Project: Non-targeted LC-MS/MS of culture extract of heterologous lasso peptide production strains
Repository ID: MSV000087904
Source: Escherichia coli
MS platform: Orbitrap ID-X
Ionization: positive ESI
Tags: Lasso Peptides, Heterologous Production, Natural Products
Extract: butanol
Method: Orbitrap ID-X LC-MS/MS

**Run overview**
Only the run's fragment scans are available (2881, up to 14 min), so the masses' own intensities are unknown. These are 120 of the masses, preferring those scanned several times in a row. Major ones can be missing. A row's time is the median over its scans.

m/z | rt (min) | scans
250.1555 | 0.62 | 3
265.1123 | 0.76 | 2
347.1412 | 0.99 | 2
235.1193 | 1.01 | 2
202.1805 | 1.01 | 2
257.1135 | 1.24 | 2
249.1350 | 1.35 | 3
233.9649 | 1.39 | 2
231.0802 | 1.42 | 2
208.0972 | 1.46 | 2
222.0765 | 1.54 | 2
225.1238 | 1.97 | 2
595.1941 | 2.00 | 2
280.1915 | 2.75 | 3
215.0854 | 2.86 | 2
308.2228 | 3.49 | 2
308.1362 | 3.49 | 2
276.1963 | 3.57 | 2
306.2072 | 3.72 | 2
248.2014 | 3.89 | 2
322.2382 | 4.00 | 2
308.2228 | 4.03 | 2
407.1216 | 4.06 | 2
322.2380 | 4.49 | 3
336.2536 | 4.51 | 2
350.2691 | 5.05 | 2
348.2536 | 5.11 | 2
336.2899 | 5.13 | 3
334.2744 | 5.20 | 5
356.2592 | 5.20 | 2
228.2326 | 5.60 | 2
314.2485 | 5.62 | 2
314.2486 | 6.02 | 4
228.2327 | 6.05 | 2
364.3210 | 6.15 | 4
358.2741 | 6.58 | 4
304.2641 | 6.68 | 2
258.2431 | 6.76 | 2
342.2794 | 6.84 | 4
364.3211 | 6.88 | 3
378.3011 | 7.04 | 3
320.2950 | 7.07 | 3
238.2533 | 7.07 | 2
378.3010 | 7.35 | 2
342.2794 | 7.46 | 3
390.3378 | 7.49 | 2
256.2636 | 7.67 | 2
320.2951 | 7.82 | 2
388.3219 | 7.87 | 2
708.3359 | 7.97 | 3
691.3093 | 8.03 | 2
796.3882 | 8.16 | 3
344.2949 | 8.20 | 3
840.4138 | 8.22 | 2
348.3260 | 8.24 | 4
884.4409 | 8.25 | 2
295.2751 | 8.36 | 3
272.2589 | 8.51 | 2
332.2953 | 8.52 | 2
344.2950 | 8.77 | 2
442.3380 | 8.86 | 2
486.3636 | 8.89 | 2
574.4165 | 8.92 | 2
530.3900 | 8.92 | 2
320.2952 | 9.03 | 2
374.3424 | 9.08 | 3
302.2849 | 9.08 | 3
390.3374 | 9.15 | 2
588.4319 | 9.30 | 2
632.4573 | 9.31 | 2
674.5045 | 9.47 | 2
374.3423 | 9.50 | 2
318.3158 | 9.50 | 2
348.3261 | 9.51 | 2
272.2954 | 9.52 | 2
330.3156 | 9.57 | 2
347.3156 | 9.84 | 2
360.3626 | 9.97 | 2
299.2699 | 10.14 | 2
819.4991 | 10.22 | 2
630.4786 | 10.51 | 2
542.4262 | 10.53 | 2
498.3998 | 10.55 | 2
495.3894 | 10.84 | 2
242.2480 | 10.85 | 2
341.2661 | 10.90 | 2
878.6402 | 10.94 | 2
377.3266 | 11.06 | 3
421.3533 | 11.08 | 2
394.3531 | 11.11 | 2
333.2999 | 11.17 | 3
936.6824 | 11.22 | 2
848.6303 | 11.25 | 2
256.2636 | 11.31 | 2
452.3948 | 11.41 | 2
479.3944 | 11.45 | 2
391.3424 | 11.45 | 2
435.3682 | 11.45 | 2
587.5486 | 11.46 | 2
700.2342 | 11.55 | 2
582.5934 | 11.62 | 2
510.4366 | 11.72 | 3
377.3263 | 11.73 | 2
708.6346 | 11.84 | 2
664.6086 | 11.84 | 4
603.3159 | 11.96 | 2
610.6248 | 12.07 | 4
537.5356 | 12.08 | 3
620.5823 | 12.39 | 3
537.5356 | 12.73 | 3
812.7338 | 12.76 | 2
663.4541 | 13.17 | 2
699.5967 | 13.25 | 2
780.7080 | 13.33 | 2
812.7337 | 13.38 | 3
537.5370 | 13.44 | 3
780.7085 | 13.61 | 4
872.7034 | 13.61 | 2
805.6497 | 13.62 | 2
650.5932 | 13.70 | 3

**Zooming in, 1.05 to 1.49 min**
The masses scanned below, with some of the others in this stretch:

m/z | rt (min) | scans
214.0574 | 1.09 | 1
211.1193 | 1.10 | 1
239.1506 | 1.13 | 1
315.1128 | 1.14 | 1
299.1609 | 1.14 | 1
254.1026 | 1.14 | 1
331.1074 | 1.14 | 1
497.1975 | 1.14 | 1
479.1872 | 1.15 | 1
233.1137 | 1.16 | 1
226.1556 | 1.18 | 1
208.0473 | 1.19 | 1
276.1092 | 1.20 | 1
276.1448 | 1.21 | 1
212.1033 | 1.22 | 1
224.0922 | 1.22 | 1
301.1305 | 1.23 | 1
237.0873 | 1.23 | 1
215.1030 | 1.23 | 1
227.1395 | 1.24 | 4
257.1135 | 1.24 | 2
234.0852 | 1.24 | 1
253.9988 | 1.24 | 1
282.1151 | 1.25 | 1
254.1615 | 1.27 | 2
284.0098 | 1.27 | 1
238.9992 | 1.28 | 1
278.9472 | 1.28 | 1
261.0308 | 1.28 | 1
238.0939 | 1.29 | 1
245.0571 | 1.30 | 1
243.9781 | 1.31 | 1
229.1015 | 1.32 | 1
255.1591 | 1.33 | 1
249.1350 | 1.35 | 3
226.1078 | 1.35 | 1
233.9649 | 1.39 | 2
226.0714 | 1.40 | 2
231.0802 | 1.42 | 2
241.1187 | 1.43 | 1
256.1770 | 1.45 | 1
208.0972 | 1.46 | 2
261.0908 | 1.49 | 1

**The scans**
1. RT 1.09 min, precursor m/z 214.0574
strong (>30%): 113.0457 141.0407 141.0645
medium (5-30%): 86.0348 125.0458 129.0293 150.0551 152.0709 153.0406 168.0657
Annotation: C6H8N5O4+; most likely C6H7N5O4 as [M+H]+. No structure assigned.
Peaks: m/z 153.0406 C5H5N4O2+ (CH3NO2 lost) | m/z 141.0407 C4H5N4O2+ (C2H3NO2 lost) | m/z 129.0293 C4H5N2O3+ (C2H3N3O lost) | m/z 125.0458 C4H5N4O+ (C2H3NO3 lost)

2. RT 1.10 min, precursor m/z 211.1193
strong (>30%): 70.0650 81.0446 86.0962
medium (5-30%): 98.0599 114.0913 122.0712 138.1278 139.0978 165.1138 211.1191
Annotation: C9H15N4O2+; most likely C9H14N4O2 as [M+H]+. No structure assigned.
Peaks: m/z 211.1191 C9H15N4O2+ (precursor) | m/z 165.1138 C8H13N4+ (CH2O2 lost) | m/z 139.0978 C6H11N4+ (C3H4O2 lost) | m/z 122.0712 C6H8N3+ (C3H7NO2 lost) | m/z 114.0913 C6H12NO+ (C3H3N3O lost) | m/z 98.0599 C5H8NO+ (C4H7N3O lost) | m/z 86.0962 C5H12N+ (C4H3N3O2 lost) | m/z 81.0446 C4H5N2+ (C5H10N2O2 lost) | m/z 70.0650 C4H8N+ (C5H7N3O2 lost)
Chance of each structure for C9H14N4O2 [M+H]+: 9% Cc1ncc(CNC(=O)C(C)O)c(N)n1 (in silico) | 4% Cc1ncc(CN(C=O)CCO)c(N)n1 | 87% other

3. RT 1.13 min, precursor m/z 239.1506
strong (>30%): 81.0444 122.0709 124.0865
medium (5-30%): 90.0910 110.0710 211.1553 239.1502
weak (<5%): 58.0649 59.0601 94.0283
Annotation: C11H19N4O2+; most likely C11H18N4O2 as [M+H]+. No structure assigned.
Peaks: m/z 239.1502 C11H19N4O2+ (precursor) | m/z 211.1553 C10H19N4O+ (CO lost) | m/z 124.0865 C6H10N3+ (C5H9NO2 lost) | m/z 122.0709 C6H8N3+ (C5H11NO2 lost) | m/z 110.0710 C5H8N3+ (C6H11NO2 lost) | m/z 90.0910 C4H12NO+ (C7H7N3O lost) | m/z 81.0444 C4H5N2+ (C7H14N2O2 lost)
Chance of each structure for C11H18N4O2 [M+H]+: 7% Cc1ncc(CN(C=O)C(C)CCO)c(N)n1 (in silico) | 5% CCC(CO)N(C=O)Cc1cnc(C)nc1N (in silico) | 88% other

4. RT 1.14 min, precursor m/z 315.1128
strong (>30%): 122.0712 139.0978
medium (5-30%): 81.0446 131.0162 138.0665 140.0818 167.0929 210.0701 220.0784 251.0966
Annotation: Tentative composition C12H19N4O4S+.
Peaks: m/z 251.0966 C11H15N4OS+ (CH2O2 + H2O lost) | m/z 210.0701 C9H12N3OS+ (C3H7NO3 lost) | m/z 167.0929 C7H11N4O+ (C5H8O3S lost) | m/z 140.0818 C6H10N3O+ (C6H9NO3S lost) | m/z 139.0978 C6H11N4+ (C6H8O4S lost) | m/z 138.0665 C6H8N3O+ (C6H11NO3S lost) | m/z 131.0162 C5H7O2S+ (C7H12N4O2 lost) | m/z 122.0712 C6H8N3+ (C6H11NO4S lost) | m/z 81.0446 C4H5N2+
Chance of each structure for C12H18N4O4S [M+H]+: 12% CC(=C(CCO)S(=O)O)N(C=O)Cc1cnc(C)nc1N | 88% other

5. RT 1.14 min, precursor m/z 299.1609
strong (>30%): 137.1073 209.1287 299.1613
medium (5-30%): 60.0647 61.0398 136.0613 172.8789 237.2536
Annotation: Tentative composition C14H23N2O5+. This ion alone may not settle the call.
Peaks: m/z 299.1613 C14H23N2O5+ (precursor) | m/z 209.1287 C11H17N2O2+ (C3H6O3 lost) | m/z 137.1073 C8H13N2+ (C6H10O5 lost)

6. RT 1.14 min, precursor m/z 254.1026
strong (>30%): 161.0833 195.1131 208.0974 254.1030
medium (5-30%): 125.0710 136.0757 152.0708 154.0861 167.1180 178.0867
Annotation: Tentative composition C12H16NO5+.
Peaks: m/z 254.1030 C12H16NO5+ (precursor) | m/z 208.0974 C11H14NO3+ (CH2O2 lost) | m/z 178.0867 C10H12NO2+ (C2H4O3 lost) | m/z 161.0833 C10H11NO+• | m/z 154.0861 C8H12NO2+ (C4H4O3 lost) | m/z 152.0708 C8H10NO2+ (C4H6O3 lost) | m/z 136.0757 C8H10NO+ (C4H6O4 lost)

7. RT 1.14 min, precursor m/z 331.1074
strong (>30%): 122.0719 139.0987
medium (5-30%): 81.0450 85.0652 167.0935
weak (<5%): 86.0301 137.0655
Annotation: C12H19N4O5S+; most likely C12H18N4O5S as [M+H]+. No structure assigned.
Peaks: m/z 122.0719 C6H8N3+ | m/z 85.0652 C5H9O+ | m/z 81.0450 C4H5N2+
Chance of each structure for C12H18N4O5S [M+H]+: 34% CC(=C(CCO)S(=O)(=O)O)N(C=O)Cc1cnc(C)nc1N | 66% other

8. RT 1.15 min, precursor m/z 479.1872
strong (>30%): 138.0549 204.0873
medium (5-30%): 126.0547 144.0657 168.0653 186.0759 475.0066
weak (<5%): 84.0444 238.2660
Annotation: Likely (NAG)(NAM)-None, CC(=O)NC1C(OC2C(CO)OC(O)C(NC(C)=O)C2OC(C)C(=O)O)OC(CO)C(O)C1O or a close isomer (C19H32N2O13, [M+H-H2O]+). Class: Organooxygen compounds.
Peaks: m/z 204.0873 C8H14NO5+ | m/z 186.0759 C8H12NO4+ | m/z 168.0653 C8H10NO3+ | m/z 144.0657 C6H10NO3+ | m/z 138.0549 C7H8NO2+ | m/z 126.0547 C6H8NO2+ | m/z 84.0444 C4H6NO+
Chance of each structure: 48% (NAG)(NAM)-None, CC(=O)NC1C(OC2C(CO)OC(O)C(NC(C)=O)C2OC(C)C(=O)O)OC(CO)C(O)C1O as [M+H-H2O]+ | 7% (NAG)(anNAM)-None, CC(=O)NC1C(OC2C3COC(O3)C(NC(C)=O)C2OC(C)C(=O)O)OC(CO)C(O)C1O as [M+H]+ | 7% beta-MurNAc-(1->4)-GlcpNAc, CC(=O)NC1C(O)OC(CO)C(OC2OC(CO)C(O)C(OC(C)C(=O)O)C2NC(C)=O)C1O as [M+H-H2O]+ | 3% CC(=O)NC1C(OC(=O)C(C)OC2C(O)C(CO)OC(O)C2NC(C)=O)OC(CO)C(O)C1O as [M+H-H2O]+ | 35% other

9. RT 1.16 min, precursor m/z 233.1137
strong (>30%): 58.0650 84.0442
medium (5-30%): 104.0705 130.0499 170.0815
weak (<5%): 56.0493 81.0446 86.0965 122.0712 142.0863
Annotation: [M+H]+ of C9H16N2O5, probably gamma-Glutamyl-2-aminobutyric acid, CCC(NC(=O)CCC(N)C(=O)O)C(=O)O. Class: Carboxylic acids and derivatives.
Peaks: m/z 170.0815 C8H12NO3+ (CH5NO2 lost) | m/z 142.0863 C7H12NO2+ (C2H5NO3 lost) | m/z 130.0499 C5H8NO3+ (C4H9NO2 lost) | m/z 104.0705 C4H10NO2+ (C5H7NO3 lost) | m/z 84.0442 C4H6NO+ (C5H11NO4 lost) | m/z 81.0446 C4H5N2+ (C5H12O5 lost) | m/z 58.0650 C3H8N+ (C6H9NO5 lost)
Chance of each structure for C9H16N2O5 [M+H]+: 83% gamma-Glutamyl-2-aminobutyric acid, CCC(NC(=O)CCC(N)C(=O)O)C(=O)O | 17% other

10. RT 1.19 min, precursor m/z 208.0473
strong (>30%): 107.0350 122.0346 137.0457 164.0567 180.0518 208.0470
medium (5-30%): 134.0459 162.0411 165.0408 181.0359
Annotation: C7H6N5O3+; most likely C7H5N5O3 as [M+H]+. No structure assigned.
Peaks: m/z 208.0470 C7H6N5O3+ (precursor) | m/z 181.0359 C6H5N4O3+ (HCN lost) | m/z 180.0518 C6H6N5O2+ (CO lost) | m/z 165.0408 C6H5N4O2+ (HNCO lost) | m/z 164.0567 C6H6N5O+ (CO2 lost) | m/z 162.0411 C6H4N5O+ (CH2O2 lost) | m/z 137.0457 C5H5N4O+ (C2HNO2 lost) | m/z 134.0459 C5H4N5+ (C2H2O3 lost) | m/z 122.0346 C5H4N3O+ (C2H2N2O2 lost) | m/z 107.0350 C4H3N4+ (C3H3NO3 lost)
Chance of each structure for C7H5N5O3 [M+H]+: 23% Pterin-6-carboxylic acid, N=c1nc(O)c2nc(C(=O)O)cnc2[nH]1 | 77% other

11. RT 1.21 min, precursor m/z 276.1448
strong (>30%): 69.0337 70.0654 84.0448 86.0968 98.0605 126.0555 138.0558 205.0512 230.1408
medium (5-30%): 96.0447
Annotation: C12H22NO6+; most likely C12H21NO6 as [M+H]+. No structure assigned.
Peaks: m/z 138.0558 C7H8NO2+ | m/z 126.0555 C6H8NO2+ (C6H14O4 lost) | m/z 98.0605 C5H8NO+ (C7H14O5 lost) | m/z 96.0447 C5H6NO+ (C7H16O5 lost) | m/z 86.0968 C5H12N+ (C7H10O6 lost) | m/z 84.0448 C4H6NO+ (C8H16O5 lost) | m/z 70.0654 C4H8N+ | m/z 69.0337 C4H5O+
Chance of each structure for C12H21NO6 [M+H]+: 10% CC(=O)NC1C(OC2CCC2)OC(CO)C(O)C1O | 4% C=CCOC1C(O)C(CO)OC(OC)C1NC(C)=O | 86% other

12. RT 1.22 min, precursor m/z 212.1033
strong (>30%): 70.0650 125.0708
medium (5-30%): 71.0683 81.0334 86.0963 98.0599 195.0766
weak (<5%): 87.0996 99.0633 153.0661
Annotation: Ion formula C9H14N3O3+; adduct and structure open. Class: Carboxylic acids and derivatives.
Peaks: m/z 195.0766 C9H11N2O3+ (NH3 lost) | m/z 153.0661 C7H9N2O2+ (C2H5NO lost) | m/z 125.0708 C6H9N2O+ (C3H5NO2 lost) | m/z 98.0599 C5H8NO+ (C4H6N2O2 lost) | m/z 86.0963 C5H12N+ (C4H2N2O3 lost) | m/z 81.0334 C5H5O+ (C4H9N3O2 lost) | m/z 70.0650 C4H8N+ (C5H6N2O3 lost)
Chance of each structure for C9H13N3O3 [M+H]+: 13% NC(=O)CC1NC(=O)C2CCCN2C1=O (in silico) | 87% other

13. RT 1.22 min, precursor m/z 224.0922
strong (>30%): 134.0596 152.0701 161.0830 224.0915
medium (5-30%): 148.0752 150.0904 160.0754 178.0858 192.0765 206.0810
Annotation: Ion formula C11H14NO4+; adduct and structure open.
Peaks: m/z 224.0915 C11H14NO4+ (precursor) | m/z 206.0810 C11H12NO3+ (H2O lost) | m/z 178.0858 C10H12NO2+ (CH2O2 lost) | m/z 161.0830 C10H11NO+• | m/z 160.0754 C10H10NO+ (CH2O2 + H2O lost) | m/z 152.0701 C8H10NO2+ (C3H4O2 lost) | m/z 150.0904 C9H12NO+ (C2H2O3 lost) | m/z 148.0752 C9H10NO+ (C2H4O3 lost) | m/z 134.0596 C8H8NO+ (C3H6O3 lost)

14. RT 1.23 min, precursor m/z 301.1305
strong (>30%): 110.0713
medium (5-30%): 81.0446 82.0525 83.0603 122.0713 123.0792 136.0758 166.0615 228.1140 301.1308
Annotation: C15H17N4O3+; most likely C15H16N4O3 as [M+H]+. No structure assigned. Class: Carboxylic acids and derivatives.
Peaks: m/z 301.1308 C15H17N4O3+ (precursor) | m/z 166.0615 C7H8N3O2+ (C8H9NO lost) | m/z 136.0758 C8H10NO+ (C7H7N3O2 lost) | m/z 122.0713 C6H8N3+ (C9H9NO3 lost) | m/z 110.0713 C5H8N3+ (C10H9NO3 lost) | m/z 83.0603 C4H7N2+ | m/z 81.0446 C4H5N2+
Chance of each structure: 19% O=C1NC(Cc2cnc[nH]2)C(=O)NC1Cc1ccc(O)cc1 as [M+H]+ (in silico) | 5% YH dipeptide, NC(Cc1ccc(O)cc1)C(=O)NC(Cc1cnc[nH]1)C(=O)O as [M+H-H2O]+ | 76% other

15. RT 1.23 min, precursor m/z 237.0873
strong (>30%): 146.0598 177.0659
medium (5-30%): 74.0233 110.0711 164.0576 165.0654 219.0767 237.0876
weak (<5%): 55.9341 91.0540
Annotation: Ion formula C11H13N2O4+; adduct and structure open.
Peaks: m/z 237.0876 C11H13N2O4+ (precursor) | m/z 219.0767 C11H11N2O3+ (H2O lost) | m/z 177.0659 C9H9N2O2+ (C2H4O2 lost) | m/z 165.0654 C8H9N2O2+ (C3H4O2 lost) | m/z 146.0598 C9H8NO+ (C2H5NO3 lost) | m/z 74.0233 C2H4NO2+ (C9H9NO2 lost)

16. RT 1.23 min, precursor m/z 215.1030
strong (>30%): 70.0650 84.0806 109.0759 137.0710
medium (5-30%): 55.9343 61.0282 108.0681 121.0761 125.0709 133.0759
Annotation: C9H15N2O4+; most likely C9H14N2O4 as [M+H]+. No structure assigned. Class: Diazines.
Peaks: m/z 137.0710 C7H9N2O+ (C2H6O3 lost) | m/z 133.0759 C8H9N2+ | m/z 125.0709 C6H9N2O+ (C3H6O3 lost) | m/z 121.0761 C7H9N2+ (C2H6O4 lost) | m/z 109.0759 C6H9N2+ (C3H6O4 lost) | m/z 108.0681 C6H8N2+• | m/z 84.0806 C5H10N+ (C4H5NO4 lost) | m/z 70.0650 C4H8N+ (C5H7NO4 lost) | m/z 61.0282 C2H5O2+ (C7H10N2O2 lost)
Chance of each structure for C9H14N2O4 [M+H]+: 11% 1-(5-methylpyrazin-2-yl)butane-1,2,3,4-tetrol, Cc1cnc(C(O)C(O)C(O)CO)cn1 | 7% 1-(6-methylpyrazin-2-yl)butane-1,2,3,4-tetrol, Cc1cncc(C(O)C(O)C(O)CO)n1 | 82% other

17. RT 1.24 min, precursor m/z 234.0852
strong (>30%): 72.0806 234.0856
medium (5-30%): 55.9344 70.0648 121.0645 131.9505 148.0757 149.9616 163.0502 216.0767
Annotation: Ion formula C9H13N3NaO3+; adduct and structure open. Class: Carboxylic acids and derivatives. This ion alone may not settle the call.
Peaks: m/z 234.0856 C9H13N3NaO3+ (precursor) | m/z 163.0502 C8H7N2O2+ | m/z 148.0757 C9H10NO+ (H3N2NaO2 lost) | m/z 121.0645 C8H9O+ (CH4N3NaO2 lost) | m/z 72.0806 C4H10N+ (C5H3N2NaO3 lost) | m/z 70.0648 C4H8N+ (C5H5N2NaO3 lost)

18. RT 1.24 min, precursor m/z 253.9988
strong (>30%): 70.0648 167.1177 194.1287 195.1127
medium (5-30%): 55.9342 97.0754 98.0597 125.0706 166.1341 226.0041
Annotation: Not annotated.

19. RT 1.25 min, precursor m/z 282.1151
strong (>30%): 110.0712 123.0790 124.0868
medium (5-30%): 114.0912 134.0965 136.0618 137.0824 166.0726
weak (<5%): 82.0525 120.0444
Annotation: Low-mass fragments fit 166.0726 C6H8N5O+, 137.0824 C6H9N4+, 136.0618 C5H6N5+, 134.0965 C9H12N+, 114.0912 C6H12NO+.

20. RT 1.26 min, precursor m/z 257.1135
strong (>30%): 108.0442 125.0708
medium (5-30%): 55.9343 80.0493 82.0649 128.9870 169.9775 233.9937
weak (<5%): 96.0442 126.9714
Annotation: Ion formula C11H17N2O5+; adduct and structure open.
Peaks: m/z 125.0708 C6H9N2O+ (C5H8O4 lost) | m/z 108.0442 C6H6NO+ (C5H11NO4 lost) | m/z 96.0442 C5H6NO+ (C6H11NO4 lost) | m/z 82.0649 C5H8N+ (C6H9NO5 lost) | m/z 80.0493 C5H6N+ (C6H11NO5 lost)
Chance of each structure for C11H16N2O5 [M+H]+: 52% 1-(beta-Ribofuranosyl)-1,4-dihydronicotinamide, NC(=O)C1=CN(C2OC(CO)C(O)C2O)C=CC1 | 48% other

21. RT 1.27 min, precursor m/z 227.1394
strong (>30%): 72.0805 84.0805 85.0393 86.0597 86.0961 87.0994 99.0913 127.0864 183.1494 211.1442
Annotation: C11H19N2O3+; most likely C11H18N2O3 as [M+H]+. No structure assigned.
Peaks: m/z 183.1494 C10H19N2O+ (CO2 lost) | m/z 127.0864 C6H11N2O+ (C5H8O2 lost) | m/z 99.0913 C5H11N2+ (C6H8O3 lost) | m/z 86.0961 C5H12N+ (C6H7NO3 lost) | m/z 86.0597 C4H8NO+ (C7H11NO2 lost) | m/z 85.0393 C3H5N2O+ (C8H14O2 lost) | m/z 84.0805 C5H10N+ (C6H9NO3 lost) | m/z 72.0805 C4H10N+ (C7H9NO3 lost)

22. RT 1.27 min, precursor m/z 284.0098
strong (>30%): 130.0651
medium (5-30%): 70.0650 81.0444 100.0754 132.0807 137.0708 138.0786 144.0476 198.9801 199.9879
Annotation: Low-mass fragments fit 81.0444 C4H5N2+, 70.0650 C4H8N+.

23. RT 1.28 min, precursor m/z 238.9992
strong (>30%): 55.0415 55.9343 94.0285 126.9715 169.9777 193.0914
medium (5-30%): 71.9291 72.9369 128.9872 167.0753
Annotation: No confident match or formula.

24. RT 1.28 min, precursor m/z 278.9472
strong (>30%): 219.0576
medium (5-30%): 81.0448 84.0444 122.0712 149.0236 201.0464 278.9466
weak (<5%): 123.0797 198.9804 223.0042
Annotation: No confident match or formula.

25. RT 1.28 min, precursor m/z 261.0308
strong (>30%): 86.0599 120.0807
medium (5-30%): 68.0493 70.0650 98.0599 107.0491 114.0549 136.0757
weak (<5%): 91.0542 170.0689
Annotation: Low-mass fragments fit 107.0491 C7H7O+. Ranked ion formulas (unconfirmed): C9H11Cl2N4O+, score 0.33.

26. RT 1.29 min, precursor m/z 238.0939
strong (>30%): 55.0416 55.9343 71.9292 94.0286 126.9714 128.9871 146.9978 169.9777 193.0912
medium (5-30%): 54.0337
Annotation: Ion formula C9H12N5O3+; adduct and structure open. This scan alone may not settle the call. Some main peaks are unassigned, so the spectrum may be mixed.

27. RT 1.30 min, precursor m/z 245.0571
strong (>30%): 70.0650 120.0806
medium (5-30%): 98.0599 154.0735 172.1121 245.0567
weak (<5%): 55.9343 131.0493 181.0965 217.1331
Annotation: Low-mass fragments fit 120.0806 C8H10N+, 98.0599 C5H8NO+, 70.0650 C4H8N+.

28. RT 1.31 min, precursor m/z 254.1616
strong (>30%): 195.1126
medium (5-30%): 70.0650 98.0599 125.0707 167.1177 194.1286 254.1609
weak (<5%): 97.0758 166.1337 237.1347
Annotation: Tentatively Verpacamide A, NC(N)=NCCCC1NC(=O)C2CCCN2C1=O or a related isomer (C11H19N5O2, [M+H]+). Class: Carboxylic acids and derivatives.
Peaks: m/z 254.1609 C11H20N5O2+ (precursor) | m/z 195.1126 C10H15N2O2+ (CH5N3 lost) | m/z 194.1286 C10H16N3O+ (CH4N2O lost) | m/z 167.1177 C9H15N2O+ (C2H5N3O lost) | m/z 125.0707 C6H9N2O+ (C5H11N3O lost) | m/z 98.0599 C5H8NO+ (C6H12N4O lost) | m/z 70.0650 C4H8N+ (C7H12N4O2 lost)

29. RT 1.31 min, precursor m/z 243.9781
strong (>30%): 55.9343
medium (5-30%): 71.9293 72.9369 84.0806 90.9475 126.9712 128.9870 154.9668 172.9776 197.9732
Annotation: Reads as inorganic or metal-containing ion.

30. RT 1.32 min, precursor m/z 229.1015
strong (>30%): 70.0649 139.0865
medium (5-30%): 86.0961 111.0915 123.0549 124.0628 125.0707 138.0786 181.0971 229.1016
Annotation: C10H17N2O2S+; most likely C10H16N2O2S as [M+H]+. No structure assigned. This scan alone may not settle the call.
Peaks: m/z 229.1016 C10H17N2O2S+ (precursor) | m/z 181.0971 C9H13N2O2+ (CH4S lost) | m/z 139.0865 C7H11N2O+ (C3H6OS lost) | m/z 138.0786 C7H10N2O+• | m/z 125.0707 C6H9N2O+ (C4H8OS lost) | m/z 124.0628 C6H8N2O+• | m/z 123.0549 C6H7N2O+ (C4H10OS lost) | m/z 111.0915 C6H11N2+ (C4H6O2S lost) | m/z 86.0961 C5H12N+ (C5H5NO2S lost) | m/z 70.0649 C4H8N+ (C6H9NO2S lost)
Chance of each structure for C10H16N2O2S [M+H]+: 40% cyclo(methionylpropyl), CSCCC1NC(=O)C2CCCN2C1=O | 60% other

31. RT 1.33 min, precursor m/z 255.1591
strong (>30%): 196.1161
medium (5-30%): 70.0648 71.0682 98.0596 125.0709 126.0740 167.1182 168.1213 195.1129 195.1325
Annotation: Low-mass fragments fit 70.0648 C4H8N+.

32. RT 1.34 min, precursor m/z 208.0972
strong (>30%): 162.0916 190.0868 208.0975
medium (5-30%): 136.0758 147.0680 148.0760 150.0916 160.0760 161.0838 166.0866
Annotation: Ion formula C11H14NO3+; adduct and structure open.
Peaks: m/z 208.0975 C11H14NO3+ (precursor) | m/z 190.0868 C11H12NO2+ (H2O lost) | m/z 166.0866 C9H12NO2+ (C2H2O lost) | m/z 162.0916 C10H12NO+ (CH2O2 lost) | m/z 161.0838 C10H11NO+• | m/z 160.0760 C10H10NO+ (CH4O2 lost) | m/z 150.0916 C9H12NO+ (C2H2O2 lost) | m/z 148.0760 C9H10NO+ (C2H4O2 lost) | m/z 147.0680 C9H9NO+• | m/z 136.0758 C8H10NO+ (C3H4O2 lost)

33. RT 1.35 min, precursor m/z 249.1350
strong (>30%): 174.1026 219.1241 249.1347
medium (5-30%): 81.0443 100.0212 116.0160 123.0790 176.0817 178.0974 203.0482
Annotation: Tentative composition C12H17N4O2+.
Peaks: m/z 249.1347 C12H17N4O2+ (precursor) | m/z 219.1241 C11H15N4O+ (CH2O lost) | m/z 178.0974 C9H12N3O+ (C3H5NO lost) | m/z 176.0817 C9H10N3O+ (C3H7NO lost) | m/z 174.1026 C10H12N3+ (C2H5NO2 lost) | m/z 123.0790 C6H9N3+• | m/z 81.0443 C4H5N2+ (C8H12N2O2 lost)

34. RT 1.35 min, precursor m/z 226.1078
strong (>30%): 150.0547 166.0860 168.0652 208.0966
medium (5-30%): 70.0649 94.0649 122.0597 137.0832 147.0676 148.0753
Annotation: C11H16NO4+; most likely C11H15NO4 as [M+H]+. No structure assigned. Class: Pyridines and derivatives.
Peaks: m/z 208.0966 C11H14NO3+ (H2O lost) | m/z 168.0652 C8H10NO3+ (C3H6O lost) | m/z 166.0860 C9H12NO2+ (C2H4O2 lost) | m/z 150.0547 C8H8NO2+ (C3H8O2 lost) | m/z 148.0753 C9H10NO+ (C2H6O3 lost) | m/z 137.0832 C8H11NO+• | m/z 122.0597 C7H8NO+ (C4H8O3 lost) | m/z 94.0649 C6H8N+ (C5H8O4 lost) | m/z 70.0649 C4H8N+ (C7H8O4 lost)
Chance of each structure for C11H15NO4 [M+H]+: 17% CCC1OCc2c(CO)cnc(CO)c2O1 | 11% CC(=O)CC(O)c1c(CO)cnc(C)c1O (in silico) | 3% CC1(C)OCc2c(CO)cnc(CO)c2O1 | 69% other

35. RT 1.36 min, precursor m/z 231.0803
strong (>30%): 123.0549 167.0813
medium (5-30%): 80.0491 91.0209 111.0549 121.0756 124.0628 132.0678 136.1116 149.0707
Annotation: Tentative composition C9H15N2O3S+.
Peaks: m/z 167.0813 C8H11N2O2+ (CH4OS lost) | m/z 149.0707 C8H9N2O+ | m/z 136.1116 C9H14N+ (HNO3S lost) | m/z 132.0678 C8H8N2+• | m/z 124.0628 C6H8N2O+• | m/z 123.0549 C6H7N2O+ (C3H8O2S lost) | m/z 121.0756 C7H9N2+ (C2H6O3S lost) | m/z 111.0549 C5H7N2O+ (C4H8O2S lost) | m/z 91.0209 C3H7OS+ (C6H8N2O2 lost) | m/z 80.0491 C5H6N+ (C4H9NO3S lost)

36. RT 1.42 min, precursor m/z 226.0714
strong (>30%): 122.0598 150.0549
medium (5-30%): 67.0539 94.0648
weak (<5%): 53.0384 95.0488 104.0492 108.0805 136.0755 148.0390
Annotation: C10H12NO5+; most likely C10H11NO5 as [M+H]+. No structure assigned.
Peaks: m/z 150.0549 C8H8NO2+ (C2H4O3 lost) | m/z 122.0598 C7H8NO+ (C3H4O4 lost) | m/z 94.0648 C6H8N+ (C4H4O5 lost) | m/z 67.0539 C5H7+ (C5H5NO5 lost)

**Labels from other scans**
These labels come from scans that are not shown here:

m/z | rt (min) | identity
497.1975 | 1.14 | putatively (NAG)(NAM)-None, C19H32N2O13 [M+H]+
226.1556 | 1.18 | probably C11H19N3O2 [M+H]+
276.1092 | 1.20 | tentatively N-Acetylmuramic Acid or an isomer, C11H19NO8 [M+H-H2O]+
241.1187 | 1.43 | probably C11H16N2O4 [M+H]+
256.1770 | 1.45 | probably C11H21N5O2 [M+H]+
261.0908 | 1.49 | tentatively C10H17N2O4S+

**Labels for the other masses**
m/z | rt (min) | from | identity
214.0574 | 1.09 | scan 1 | probably C6H7N5O4 [M+H]+
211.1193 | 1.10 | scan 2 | probably C9H14N4O2 [M+H]+
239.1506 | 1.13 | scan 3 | probably C11H18N4O2 [M+H]+
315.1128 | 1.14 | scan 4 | tentatively C12H19N4O4S+
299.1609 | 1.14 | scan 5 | tentatively C14H23N2O5+
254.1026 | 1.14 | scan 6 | tentatively C12H16NO5+
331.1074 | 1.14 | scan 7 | probably C12H18N4O5S [M+H]+
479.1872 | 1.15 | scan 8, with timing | probably [M+H-H2O]+ of the molecule that gives 497.1975 (putatively (NAG)(NAM)-None)
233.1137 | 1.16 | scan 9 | likely gamma-Glutamyl-2-aminobutyric acid, C9H16N2O5 [M+H]+
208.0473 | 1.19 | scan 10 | probably C7H5N5O3 [M+H]+
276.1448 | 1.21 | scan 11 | probably C12H21NO6 [M+H]+
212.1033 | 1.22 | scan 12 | C9H14N3O3+
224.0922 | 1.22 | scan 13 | C11H14NO4+
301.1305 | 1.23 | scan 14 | probably C15H16N4O3 [M+H]+
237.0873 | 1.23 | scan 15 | C11H13N2O4+
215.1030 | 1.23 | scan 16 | probably C9H14N2O4 [M+H]+
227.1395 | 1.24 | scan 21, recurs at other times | probably C11H18N2O3 [M+H]+ (perhaps background, or a peak's tail)
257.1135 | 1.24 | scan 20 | C11H17N2O5+
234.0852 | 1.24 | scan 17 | probably C9H13N3NaO3+
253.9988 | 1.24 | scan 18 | unlabelled
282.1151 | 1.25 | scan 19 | unlabelled
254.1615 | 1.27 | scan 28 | tentatively Verpacamide A or an isomer, C11H19N5O2 [M+H]+
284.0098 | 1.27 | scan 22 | unlabelled
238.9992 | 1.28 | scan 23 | unlabelled
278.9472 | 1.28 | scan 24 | unlabelled
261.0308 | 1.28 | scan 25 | unlabelled
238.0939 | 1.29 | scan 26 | probably C9H12N5O3+ (the spectrum may be mixed)
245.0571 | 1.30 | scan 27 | unlabelled
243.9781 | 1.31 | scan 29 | probably an inorganic or metal-containing ion
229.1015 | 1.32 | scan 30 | probably C10H16N2O2S [M+H]+
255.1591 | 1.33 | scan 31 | unlabelled
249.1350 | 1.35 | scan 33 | tentatively C12H17N4O2+
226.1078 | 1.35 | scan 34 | probably C11H15NO4 [M+H]+
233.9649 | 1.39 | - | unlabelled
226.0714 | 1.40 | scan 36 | probably C10H11NO5 [M+H]+
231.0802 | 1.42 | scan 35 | tentatively C9H15N2O3S+
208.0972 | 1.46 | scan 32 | C11H14NO3+

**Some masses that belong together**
- At 1.14 min, 2 masses probably come from one molecule, putatively (NAG)(NAM)-None (C19H32N2O13): 497.1975 [M+H]+ and 479.1872 [M+H-H2O]+.